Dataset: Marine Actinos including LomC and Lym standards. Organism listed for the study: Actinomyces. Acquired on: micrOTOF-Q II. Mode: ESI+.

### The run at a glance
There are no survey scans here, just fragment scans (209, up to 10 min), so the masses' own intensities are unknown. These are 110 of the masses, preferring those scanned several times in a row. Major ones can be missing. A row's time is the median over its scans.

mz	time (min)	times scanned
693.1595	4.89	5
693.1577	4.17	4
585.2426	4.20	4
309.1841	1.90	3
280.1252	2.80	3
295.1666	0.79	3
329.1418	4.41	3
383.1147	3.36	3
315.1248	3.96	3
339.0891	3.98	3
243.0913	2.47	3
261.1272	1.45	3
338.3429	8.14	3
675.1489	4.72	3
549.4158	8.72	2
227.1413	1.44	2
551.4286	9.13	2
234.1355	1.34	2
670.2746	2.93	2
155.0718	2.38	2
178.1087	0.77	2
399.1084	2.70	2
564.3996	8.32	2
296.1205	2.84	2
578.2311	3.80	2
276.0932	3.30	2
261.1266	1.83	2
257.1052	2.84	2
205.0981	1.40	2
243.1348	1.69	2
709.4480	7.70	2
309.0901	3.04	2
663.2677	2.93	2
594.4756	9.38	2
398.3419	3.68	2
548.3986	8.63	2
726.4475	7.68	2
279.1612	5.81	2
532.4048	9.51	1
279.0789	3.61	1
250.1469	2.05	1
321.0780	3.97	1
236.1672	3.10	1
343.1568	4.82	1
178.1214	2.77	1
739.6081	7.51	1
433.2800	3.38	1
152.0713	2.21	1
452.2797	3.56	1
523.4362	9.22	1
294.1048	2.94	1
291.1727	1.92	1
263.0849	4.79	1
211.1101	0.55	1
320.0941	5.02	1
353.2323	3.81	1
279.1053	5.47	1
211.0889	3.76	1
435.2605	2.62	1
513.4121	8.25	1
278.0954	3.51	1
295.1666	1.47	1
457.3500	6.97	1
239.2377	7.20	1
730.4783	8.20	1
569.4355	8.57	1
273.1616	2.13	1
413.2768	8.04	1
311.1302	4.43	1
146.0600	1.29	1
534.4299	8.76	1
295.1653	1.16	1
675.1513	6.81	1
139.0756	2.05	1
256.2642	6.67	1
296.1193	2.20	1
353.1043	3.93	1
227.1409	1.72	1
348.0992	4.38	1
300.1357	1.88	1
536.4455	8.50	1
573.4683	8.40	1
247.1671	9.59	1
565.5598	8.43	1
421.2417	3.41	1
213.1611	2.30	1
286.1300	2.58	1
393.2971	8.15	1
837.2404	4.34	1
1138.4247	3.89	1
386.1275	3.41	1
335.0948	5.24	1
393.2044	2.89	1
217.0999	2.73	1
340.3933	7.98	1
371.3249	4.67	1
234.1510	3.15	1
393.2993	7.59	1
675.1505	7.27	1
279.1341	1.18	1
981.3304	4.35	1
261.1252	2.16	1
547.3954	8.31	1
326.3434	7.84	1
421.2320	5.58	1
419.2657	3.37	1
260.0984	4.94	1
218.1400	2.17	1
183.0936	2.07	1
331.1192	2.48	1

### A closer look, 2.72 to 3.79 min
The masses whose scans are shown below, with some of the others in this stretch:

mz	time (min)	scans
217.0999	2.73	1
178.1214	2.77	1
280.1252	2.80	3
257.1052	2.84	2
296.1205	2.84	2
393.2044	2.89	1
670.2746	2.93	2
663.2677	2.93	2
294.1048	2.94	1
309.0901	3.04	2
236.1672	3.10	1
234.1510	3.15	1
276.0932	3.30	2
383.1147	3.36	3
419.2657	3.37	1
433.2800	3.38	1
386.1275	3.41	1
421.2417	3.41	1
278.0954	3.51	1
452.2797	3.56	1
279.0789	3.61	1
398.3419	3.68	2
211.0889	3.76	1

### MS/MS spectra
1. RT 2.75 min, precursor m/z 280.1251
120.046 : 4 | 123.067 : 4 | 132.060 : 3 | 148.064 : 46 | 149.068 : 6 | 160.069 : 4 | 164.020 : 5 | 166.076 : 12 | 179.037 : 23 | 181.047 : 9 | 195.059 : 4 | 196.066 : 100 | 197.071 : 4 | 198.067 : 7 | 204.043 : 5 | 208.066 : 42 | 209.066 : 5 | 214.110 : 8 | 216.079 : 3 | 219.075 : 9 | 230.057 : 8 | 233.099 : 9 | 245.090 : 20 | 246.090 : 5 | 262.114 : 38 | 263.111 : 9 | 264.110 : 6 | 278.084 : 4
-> Ion C12H18N5OS+, likely [M+H]+ of C12H17N5OS; structure open. (p = 0.91).
Peak formulas, by exact mass:
- 123.067 C5H7N4+ (loss of C7H11NOS)
- 195.059 C9H11N2OS+ (loss of C3H7N3)
- 196.066 C7H10N5S+ (loss of C5H8O)
- 208.066 C8H10N5S+ (loss of C4H8O)
- 262.114 C12H16N5S+ (loss of H2O)
Possible structures for C12H17N5OS [M+H]+ (probability):
- CSc1nc(NCC=C(C)CO)c2c(ncn2C)n1 (14%)
- none of these (86%)

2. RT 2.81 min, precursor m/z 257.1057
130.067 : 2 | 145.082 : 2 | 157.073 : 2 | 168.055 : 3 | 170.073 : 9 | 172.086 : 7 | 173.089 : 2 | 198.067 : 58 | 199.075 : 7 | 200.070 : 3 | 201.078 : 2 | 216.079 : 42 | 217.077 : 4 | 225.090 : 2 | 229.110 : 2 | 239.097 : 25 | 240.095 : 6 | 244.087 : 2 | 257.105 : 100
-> Ion formula C13H13N4O2+; adduct and structure open. (p = 0.99).
Peak formulas, by exact mass:
- 157.073 C5H9N4O2+ (loss of C8H4)
- 168.055 C10H6N3+ (loss of C3H7NO2)
- 172.086 C10H10N3+ (loss of C3H3NO2)
- 198.067 C11H8N3O+ (loss of C2H5NO)
- 201.078 C10H9N4O+ (loss of C3H4O)
- 216.079 C11H10N3O2+ (loss of C2H3N)
- 257.105 precursor

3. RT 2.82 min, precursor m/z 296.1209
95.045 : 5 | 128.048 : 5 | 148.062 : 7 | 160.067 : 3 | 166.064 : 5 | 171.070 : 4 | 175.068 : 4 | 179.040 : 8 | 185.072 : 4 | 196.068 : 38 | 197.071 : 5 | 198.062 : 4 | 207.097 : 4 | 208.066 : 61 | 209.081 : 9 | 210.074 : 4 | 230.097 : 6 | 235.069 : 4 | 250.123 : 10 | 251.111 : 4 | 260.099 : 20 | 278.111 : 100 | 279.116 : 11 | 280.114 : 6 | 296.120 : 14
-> Losses from the precursor: H2O to 278.111, 2 H2O to 260.099.

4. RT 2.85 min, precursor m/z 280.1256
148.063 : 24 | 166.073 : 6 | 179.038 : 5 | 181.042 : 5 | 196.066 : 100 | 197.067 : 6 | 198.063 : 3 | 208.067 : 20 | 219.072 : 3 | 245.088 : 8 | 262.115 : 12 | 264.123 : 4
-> Ion C12H18N5OS+, likely [M+H]+ of C12H17N5OS; structure open. (p = 0.95).
Peak formulas, by exact mass:
- 148.063 C6H6N5+ (loss of C6H12OS)
- 166.073 C6H8N5O+ (loss of C6H10S)
- 179.038 C7H7N4S+ (loss of C5H11NO)
- 181.042 C8H9N2OS+ (loss of C4H9N3)
- 196.066 C7H10N5S+ (loss of C5H8O)
- 245.088 C12H13N4S+ (loss of H2O + NH3)
- 262.115 C12H16N5S+ (loss of H2O)

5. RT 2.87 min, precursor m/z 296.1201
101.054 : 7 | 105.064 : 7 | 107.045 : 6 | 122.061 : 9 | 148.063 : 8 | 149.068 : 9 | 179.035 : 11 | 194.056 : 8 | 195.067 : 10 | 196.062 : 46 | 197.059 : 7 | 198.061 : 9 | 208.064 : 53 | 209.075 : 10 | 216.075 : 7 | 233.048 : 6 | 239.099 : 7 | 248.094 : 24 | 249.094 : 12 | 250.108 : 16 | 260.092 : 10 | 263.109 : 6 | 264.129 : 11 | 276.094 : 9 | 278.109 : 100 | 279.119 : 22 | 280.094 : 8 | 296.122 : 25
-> Losses from the precursor: H2O to 278.109. Ranked ion formulas (unconfirmed): C17H15FN3O+, score 0.71. Top candidate: [M+H]+ of C17H14FN3O. Under C17H15FN3O+: fragments: 278.109 C17H13FN3+, 239.099 C15H12FN2+, 209.075 C15H10F+, 122.061 C7H8NO+.

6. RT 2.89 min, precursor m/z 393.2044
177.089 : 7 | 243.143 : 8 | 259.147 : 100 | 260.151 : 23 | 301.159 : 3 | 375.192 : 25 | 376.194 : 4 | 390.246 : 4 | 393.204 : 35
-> Ion C20H29N2O6+, likely [M+H]+ of C20H28N2O6; structure open. (p = 0.93). Class: Diazanaphthalenes.
Peak formulas, by exact mass:
- 177.089 C11H13O2+
- 259.147 C15H19N2O2+ (loss of C5H10O4)
- 375.192 C20H27N2O5+ (loss of H2O)
- 393.204 precursor
Possible structures for C20H28N2O6 [M+H]+ (probability):
- Hunanamycin A, Cc1cc2c3c(c1C)C(C)(C)CCn3c(=O)c(=O)n2CC(O)C(O)C(O)CO (49%)
- Cc1cc2nc(OCC(O)C(O)C(O)CO)c(=O)n3c2c(c1C)C(C)(C)CC3 (17%)
- none of these (34%)

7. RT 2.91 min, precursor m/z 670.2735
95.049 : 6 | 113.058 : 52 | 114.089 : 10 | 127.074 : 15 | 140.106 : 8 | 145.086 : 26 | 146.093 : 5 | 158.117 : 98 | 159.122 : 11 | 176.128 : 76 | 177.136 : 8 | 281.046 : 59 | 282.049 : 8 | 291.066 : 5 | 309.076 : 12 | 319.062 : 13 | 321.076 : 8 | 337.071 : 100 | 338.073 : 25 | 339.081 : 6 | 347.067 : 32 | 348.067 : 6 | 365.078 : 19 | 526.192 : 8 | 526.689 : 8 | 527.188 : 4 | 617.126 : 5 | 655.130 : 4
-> Ranked ion formulas (unconfirmed): C31H44NO15+, score 0.36; C38H40NO10+, score 0.09.

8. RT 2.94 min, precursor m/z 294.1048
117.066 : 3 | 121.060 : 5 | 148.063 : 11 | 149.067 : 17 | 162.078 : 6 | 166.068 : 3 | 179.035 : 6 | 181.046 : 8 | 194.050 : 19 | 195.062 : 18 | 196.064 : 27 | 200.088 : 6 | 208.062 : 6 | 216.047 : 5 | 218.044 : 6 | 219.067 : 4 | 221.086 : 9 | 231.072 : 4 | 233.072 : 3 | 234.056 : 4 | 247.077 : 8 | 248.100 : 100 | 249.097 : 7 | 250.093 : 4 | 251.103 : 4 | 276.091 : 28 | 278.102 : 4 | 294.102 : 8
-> Best ion formula, uncertain: C12H16N5O2S+.

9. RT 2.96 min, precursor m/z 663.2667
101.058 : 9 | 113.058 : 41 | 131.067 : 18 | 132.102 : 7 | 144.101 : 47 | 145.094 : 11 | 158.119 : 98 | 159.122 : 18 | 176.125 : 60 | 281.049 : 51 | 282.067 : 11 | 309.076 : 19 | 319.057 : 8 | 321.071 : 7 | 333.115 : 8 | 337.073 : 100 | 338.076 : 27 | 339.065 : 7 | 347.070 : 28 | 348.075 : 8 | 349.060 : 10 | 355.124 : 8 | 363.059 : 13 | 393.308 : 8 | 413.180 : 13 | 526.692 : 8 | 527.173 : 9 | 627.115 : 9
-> Fragments with one fitting formula: 158.119 C8H16NO2+.

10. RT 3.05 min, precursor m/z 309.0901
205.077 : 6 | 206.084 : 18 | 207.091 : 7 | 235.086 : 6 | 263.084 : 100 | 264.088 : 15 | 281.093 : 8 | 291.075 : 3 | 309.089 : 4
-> [M+H]+ of C17H12N2O4, probably Flazin, O=C(O)c1cc2c([nH]c3ccccc32)c(-c2ccc(CO)o2)n1. (p = 0.81).
Peak formulas, by exact mass:
- 205.077 C14H9N2+ (loss of C3H4O4)
- 207.091 C14H11N2+ (loss of C3H2O4)
- 235.086 C15H11N2O+ (loss of C2H2O3)
- 263.084 C16H11N2O2+ (loss of CH2O2)
- 281.093 C16H13N2O3+ (loss of CO)
- 309.089 precursor
Possible structures for C17H12N2O4 [M+H]+ (probability):
- Flazin, O=C(O)c1cc2c([nH]c3ccccc32)c(-c2ccc(CO)o2)n1 (81%)
- none of these (19%)

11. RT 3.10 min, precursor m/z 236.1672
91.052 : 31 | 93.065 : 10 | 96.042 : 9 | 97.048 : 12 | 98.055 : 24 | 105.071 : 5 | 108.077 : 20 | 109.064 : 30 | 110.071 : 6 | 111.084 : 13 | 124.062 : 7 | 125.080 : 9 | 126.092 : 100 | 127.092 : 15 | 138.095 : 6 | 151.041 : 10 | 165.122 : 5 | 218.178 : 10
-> Best ion formula, uncertain: C14H22NO2+. A better scan would help confirm this. (p = 0.76).
Peak formulas, by exact mass:
- 105.071 C8H9+ (loss of C6H13NO2)
- 109.064 C7H9O+ (loss of C7H13NO)
- 126.092 C7H12NO+ (loss of C7H10O)

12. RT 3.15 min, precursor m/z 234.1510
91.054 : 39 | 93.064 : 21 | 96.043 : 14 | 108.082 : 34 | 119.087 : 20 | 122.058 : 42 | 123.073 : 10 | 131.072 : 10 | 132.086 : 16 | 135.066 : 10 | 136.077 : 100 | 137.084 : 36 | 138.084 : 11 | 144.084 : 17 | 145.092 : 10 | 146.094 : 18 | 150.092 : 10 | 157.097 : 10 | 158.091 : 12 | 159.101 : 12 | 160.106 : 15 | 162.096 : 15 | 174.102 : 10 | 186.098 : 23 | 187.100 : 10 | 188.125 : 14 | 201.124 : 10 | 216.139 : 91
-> Ion formula C14H20NO2+; adduct and structure open. (p = 0.92).
Peak formulas, by exact mass:
- 91.054 C7H7+ (loss of C7H13NO2)
- 96.043 C5H6NO+ (loss of C9H14O)
- 108.082 C7H10N+ (loss of C7H10O2)
- 119.087 C9H11+ (loss of C5H9NO2)
- 122.058 C7H8NO+ (loss of C7H12O)
- 136.077 C8H10NO+ (loss of C6H10O)
- 150.092 C9H12NO+ (loss of C5H8O)
- 216.139 C14H18NO+ (loss of H2O)

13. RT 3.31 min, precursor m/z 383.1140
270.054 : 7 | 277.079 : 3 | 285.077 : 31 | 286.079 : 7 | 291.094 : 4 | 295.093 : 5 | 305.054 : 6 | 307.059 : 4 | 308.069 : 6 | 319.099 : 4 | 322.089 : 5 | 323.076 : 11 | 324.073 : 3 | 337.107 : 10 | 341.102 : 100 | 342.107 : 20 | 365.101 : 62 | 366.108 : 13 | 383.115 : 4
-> Ion C21H19O7+, likely [M+H]+ of C21H18O7; structure open. (p = 0.94).
Peak formulas, by exact mass:
- 285.077 C16H13O5+ (loss of C5H6O2)
- 337.107 C20H17O5+ (loss of CH2O2)
- 341.102 C19H17O6+ (loss of C2H2O)
- 365.101 C21H17O6+ (loss of H2O)
- 383.115 precursor

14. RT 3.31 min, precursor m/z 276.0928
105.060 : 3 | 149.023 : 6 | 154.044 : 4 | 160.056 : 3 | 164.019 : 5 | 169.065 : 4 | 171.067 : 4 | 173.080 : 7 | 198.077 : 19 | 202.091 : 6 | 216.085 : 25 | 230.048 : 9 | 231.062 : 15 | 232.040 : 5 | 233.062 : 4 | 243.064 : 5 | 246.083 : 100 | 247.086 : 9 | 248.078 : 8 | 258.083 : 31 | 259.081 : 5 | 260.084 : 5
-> Losses from the precursor: H2O to 258.083, CH2O to 246.083.

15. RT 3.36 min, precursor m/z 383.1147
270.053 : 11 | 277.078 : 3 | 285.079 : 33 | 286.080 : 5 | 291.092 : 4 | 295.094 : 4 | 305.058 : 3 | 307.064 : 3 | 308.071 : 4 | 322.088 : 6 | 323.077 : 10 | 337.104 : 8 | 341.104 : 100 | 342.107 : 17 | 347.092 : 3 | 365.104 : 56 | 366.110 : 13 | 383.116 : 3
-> Ion C21H19O7+, likely [M+H]+ of C21H18O7; structure open. (p = 0.95).
Peak formulas, by exact mass:
- 285.079 C16H13O5+ (loss of C5H6O2)
- 295.094 C18H15O4+ (loss of C3H4O3)
- 337.104 C20H17O5+ (loss of CH2O2)
- 341.104 C19H17O6+ (loss of C2H2O)
- 365.104 C21H17O6+ (loss of H2O)
- 383.116 precursor

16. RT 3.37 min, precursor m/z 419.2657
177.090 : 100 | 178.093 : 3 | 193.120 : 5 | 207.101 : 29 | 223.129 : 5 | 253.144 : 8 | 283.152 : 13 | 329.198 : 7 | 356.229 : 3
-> Tentatively COCCN(COC)c1nc(N(CCOC)COC)nc(N(COC)COC)n1 or a related isomer (C17H34N6O6, [M+H]+). (p = 0.50).
Possible structures for C17H34N6O6 [M+H]+ (probability):
- COCCN(COC)c1nc(N(CCOC)COC)nc(N(COC)COC)n1 (41%)
- none of these (59%)

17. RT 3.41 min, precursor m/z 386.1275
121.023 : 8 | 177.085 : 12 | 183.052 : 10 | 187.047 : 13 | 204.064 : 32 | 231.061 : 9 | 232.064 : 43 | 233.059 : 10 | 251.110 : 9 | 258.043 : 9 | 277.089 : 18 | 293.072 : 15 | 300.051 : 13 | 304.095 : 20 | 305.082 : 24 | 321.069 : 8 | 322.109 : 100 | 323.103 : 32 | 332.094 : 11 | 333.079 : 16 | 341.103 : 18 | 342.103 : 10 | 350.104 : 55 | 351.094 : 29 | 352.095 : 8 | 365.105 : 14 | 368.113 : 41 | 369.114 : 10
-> Best ion formula, uncertain: C20H20NO7+. (p = 0.57).
Peak formulas, by exact mass:
- 204.064 C11H10NO3+ (loss of C9H10O4)
- 233.059 C16H9O2+ (loss of C4H11NO5)
- 251.110 C17H15O2+ (loss of C3H5NO5)
- 277.089 C18H13O3+ (loss of C2H7NO4)
- 300.051 C15H10NO6+ (loss of C5H10O)
- 305.082 C19H13O4+
- 322.109 C19H16NO4+ (loss of CH2O2 + H2O)
- 332.094 C20H14NO4+ (loss of 3 H2O)
- 333.079 C20H13O5+ (loss of 2 H2O + NH3)
- 341.103 C19H17O6+ (loss of CH3NO)
- 350.104 C20H16NO5+ (loss of 2 H2O)
- 368.113 C20H18NO6+ (loss of H2O)

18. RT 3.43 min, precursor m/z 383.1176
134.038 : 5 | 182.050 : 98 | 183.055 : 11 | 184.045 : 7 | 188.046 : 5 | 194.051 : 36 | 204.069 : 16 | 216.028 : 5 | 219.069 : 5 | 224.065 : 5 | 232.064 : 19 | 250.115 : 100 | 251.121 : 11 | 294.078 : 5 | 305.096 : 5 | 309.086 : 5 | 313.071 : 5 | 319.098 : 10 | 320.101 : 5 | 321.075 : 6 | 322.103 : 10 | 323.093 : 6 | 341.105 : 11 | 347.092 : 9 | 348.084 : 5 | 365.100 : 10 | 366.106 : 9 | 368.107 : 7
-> Best ion formula, uncertain: C21H19O7+. A better scan would help confirm this. Some main peaks are unassigned, so the spectrum may be mixed.

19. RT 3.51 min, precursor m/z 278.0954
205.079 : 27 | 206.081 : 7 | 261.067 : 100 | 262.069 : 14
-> Reads as calcium adduct ion (CaC12H18N2O3+). (p = 0.52)

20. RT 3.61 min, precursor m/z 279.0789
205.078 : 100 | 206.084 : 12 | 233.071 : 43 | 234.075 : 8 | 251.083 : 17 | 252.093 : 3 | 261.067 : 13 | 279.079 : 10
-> Ion C16H11N2O3+, likely [M+H]+ of C16H10N2O3; structure open. (p = 0.98).
Peak formulas, by exact mass:
- 205.078 C14H9N2+ (loss of C2H2O3)
- 233.071 C15H9N2O+ (loss of CH2O2)
- 251.083 C15H11N2O2+ (loss of CO)
- 261.067 C16H9N2O2+ (loss of H2O)
- 279.079 precursor
Possible structures for C16H10N2O3 [M+H]+ (probability):
- 1-(furan-3-yl)-9H-pyrido[3,4-b]indole-3-carboxylic acid, O=C(O)c1cc2c([nH]c3ccccc32)c(-c2ccoc2)n1 (17%)
- Dehydroxymethylflazine, O=C(O)c1cc2c([nH]c3ccccc32)c(-c2ccco2)n1 (15%)
- none of these (68%)

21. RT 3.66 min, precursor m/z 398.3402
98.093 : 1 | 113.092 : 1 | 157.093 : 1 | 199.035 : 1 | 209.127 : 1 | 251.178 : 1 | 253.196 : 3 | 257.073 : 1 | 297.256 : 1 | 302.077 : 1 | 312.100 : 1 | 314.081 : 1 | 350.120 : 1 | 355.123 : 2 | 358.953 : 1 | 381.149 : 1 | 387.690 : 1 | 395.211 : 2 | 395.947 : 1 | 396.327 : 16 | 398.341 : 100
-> Ion formula C27H44NO+; adduct and structure open. A better scan would help confirm this.

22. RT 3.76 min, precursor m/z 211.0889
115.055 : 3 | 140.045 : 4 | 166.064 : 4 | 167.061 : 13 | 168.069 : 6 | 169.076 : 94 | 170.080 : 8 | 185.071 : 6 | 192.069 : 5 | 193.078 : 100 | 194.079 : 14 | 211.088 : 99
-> C13H10N2O, seen as [M+H]+; assigned to 1-acetyl beta carboline, CC(=O)c1nccc2c1[nH]c1ccccc12. (p = 0.94). Class: Harmala alkaloids.
Peak formulas, by exact mass:
- 166.064 C12H8N+ (loss of CH3NO)
- 167.061 C11H7N2+ (loss of C2H4O)
- 169.076 C11H9N2+ (loss of C2H2O)
- 185.071 C11H9N2O+ (loss of C2H2)
- 193.078 C13H9N2+ (loss of H2O)
- 211.088 precursor
Possible structures for C13H10N2O [M+H]+ (probability):
- 1-acetyl beta carboline, CC(=O)c1nccc2c1[nH]c1ccccc12 (94%)
- none of these (6%)

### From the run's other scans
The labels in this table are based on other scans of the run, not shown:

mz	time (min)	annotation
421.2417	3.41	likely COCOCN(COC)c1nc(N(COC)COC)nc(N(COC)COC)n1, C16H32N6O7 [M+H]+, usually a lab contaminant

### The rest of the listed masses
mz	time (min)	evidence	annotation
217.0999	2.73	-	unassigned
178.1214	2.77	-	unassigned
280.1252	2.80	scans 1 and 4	probably C12H17N5OS [M+H]+
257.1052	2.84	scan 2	C13H13N4O2+
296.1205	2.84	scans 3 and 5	unassigned
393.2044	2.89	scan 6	probably C20H28N2O6 [M+H]+
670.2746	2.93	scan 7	unassigned
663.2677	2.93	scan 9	unassigned
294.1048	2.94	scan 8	tentatively C12H16N5O2S+
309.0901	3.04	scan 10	likely Flazin, C17H12N2O4 [M+H]+
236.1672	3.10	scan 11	tentatively C14H22NO2+
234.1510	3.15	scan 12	C14H20NO2+
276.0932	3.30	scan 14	unassigned
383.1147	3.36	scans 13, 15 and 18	probably C21H18O7 [M+H]+
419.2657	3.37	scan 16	tentatively COCCN(COC)c1nc(N(CCOC)COC)nc(N(COC)COC)n1 or an isomer, C17H34N6O6 [M+H]+, usually a lab contaminant
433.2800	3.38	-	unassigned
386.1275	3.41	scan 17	tentatively C20H20NO7+
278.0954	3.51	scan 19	probably a calcium adduct ion
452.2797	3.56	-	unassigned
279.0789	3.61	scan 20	probably C16H10N2O3 [M+H]+
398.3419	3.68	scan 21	probably C27H44NO+
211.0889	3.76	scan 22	1-acetyl beta carboline, C13H10N2O [M+H]+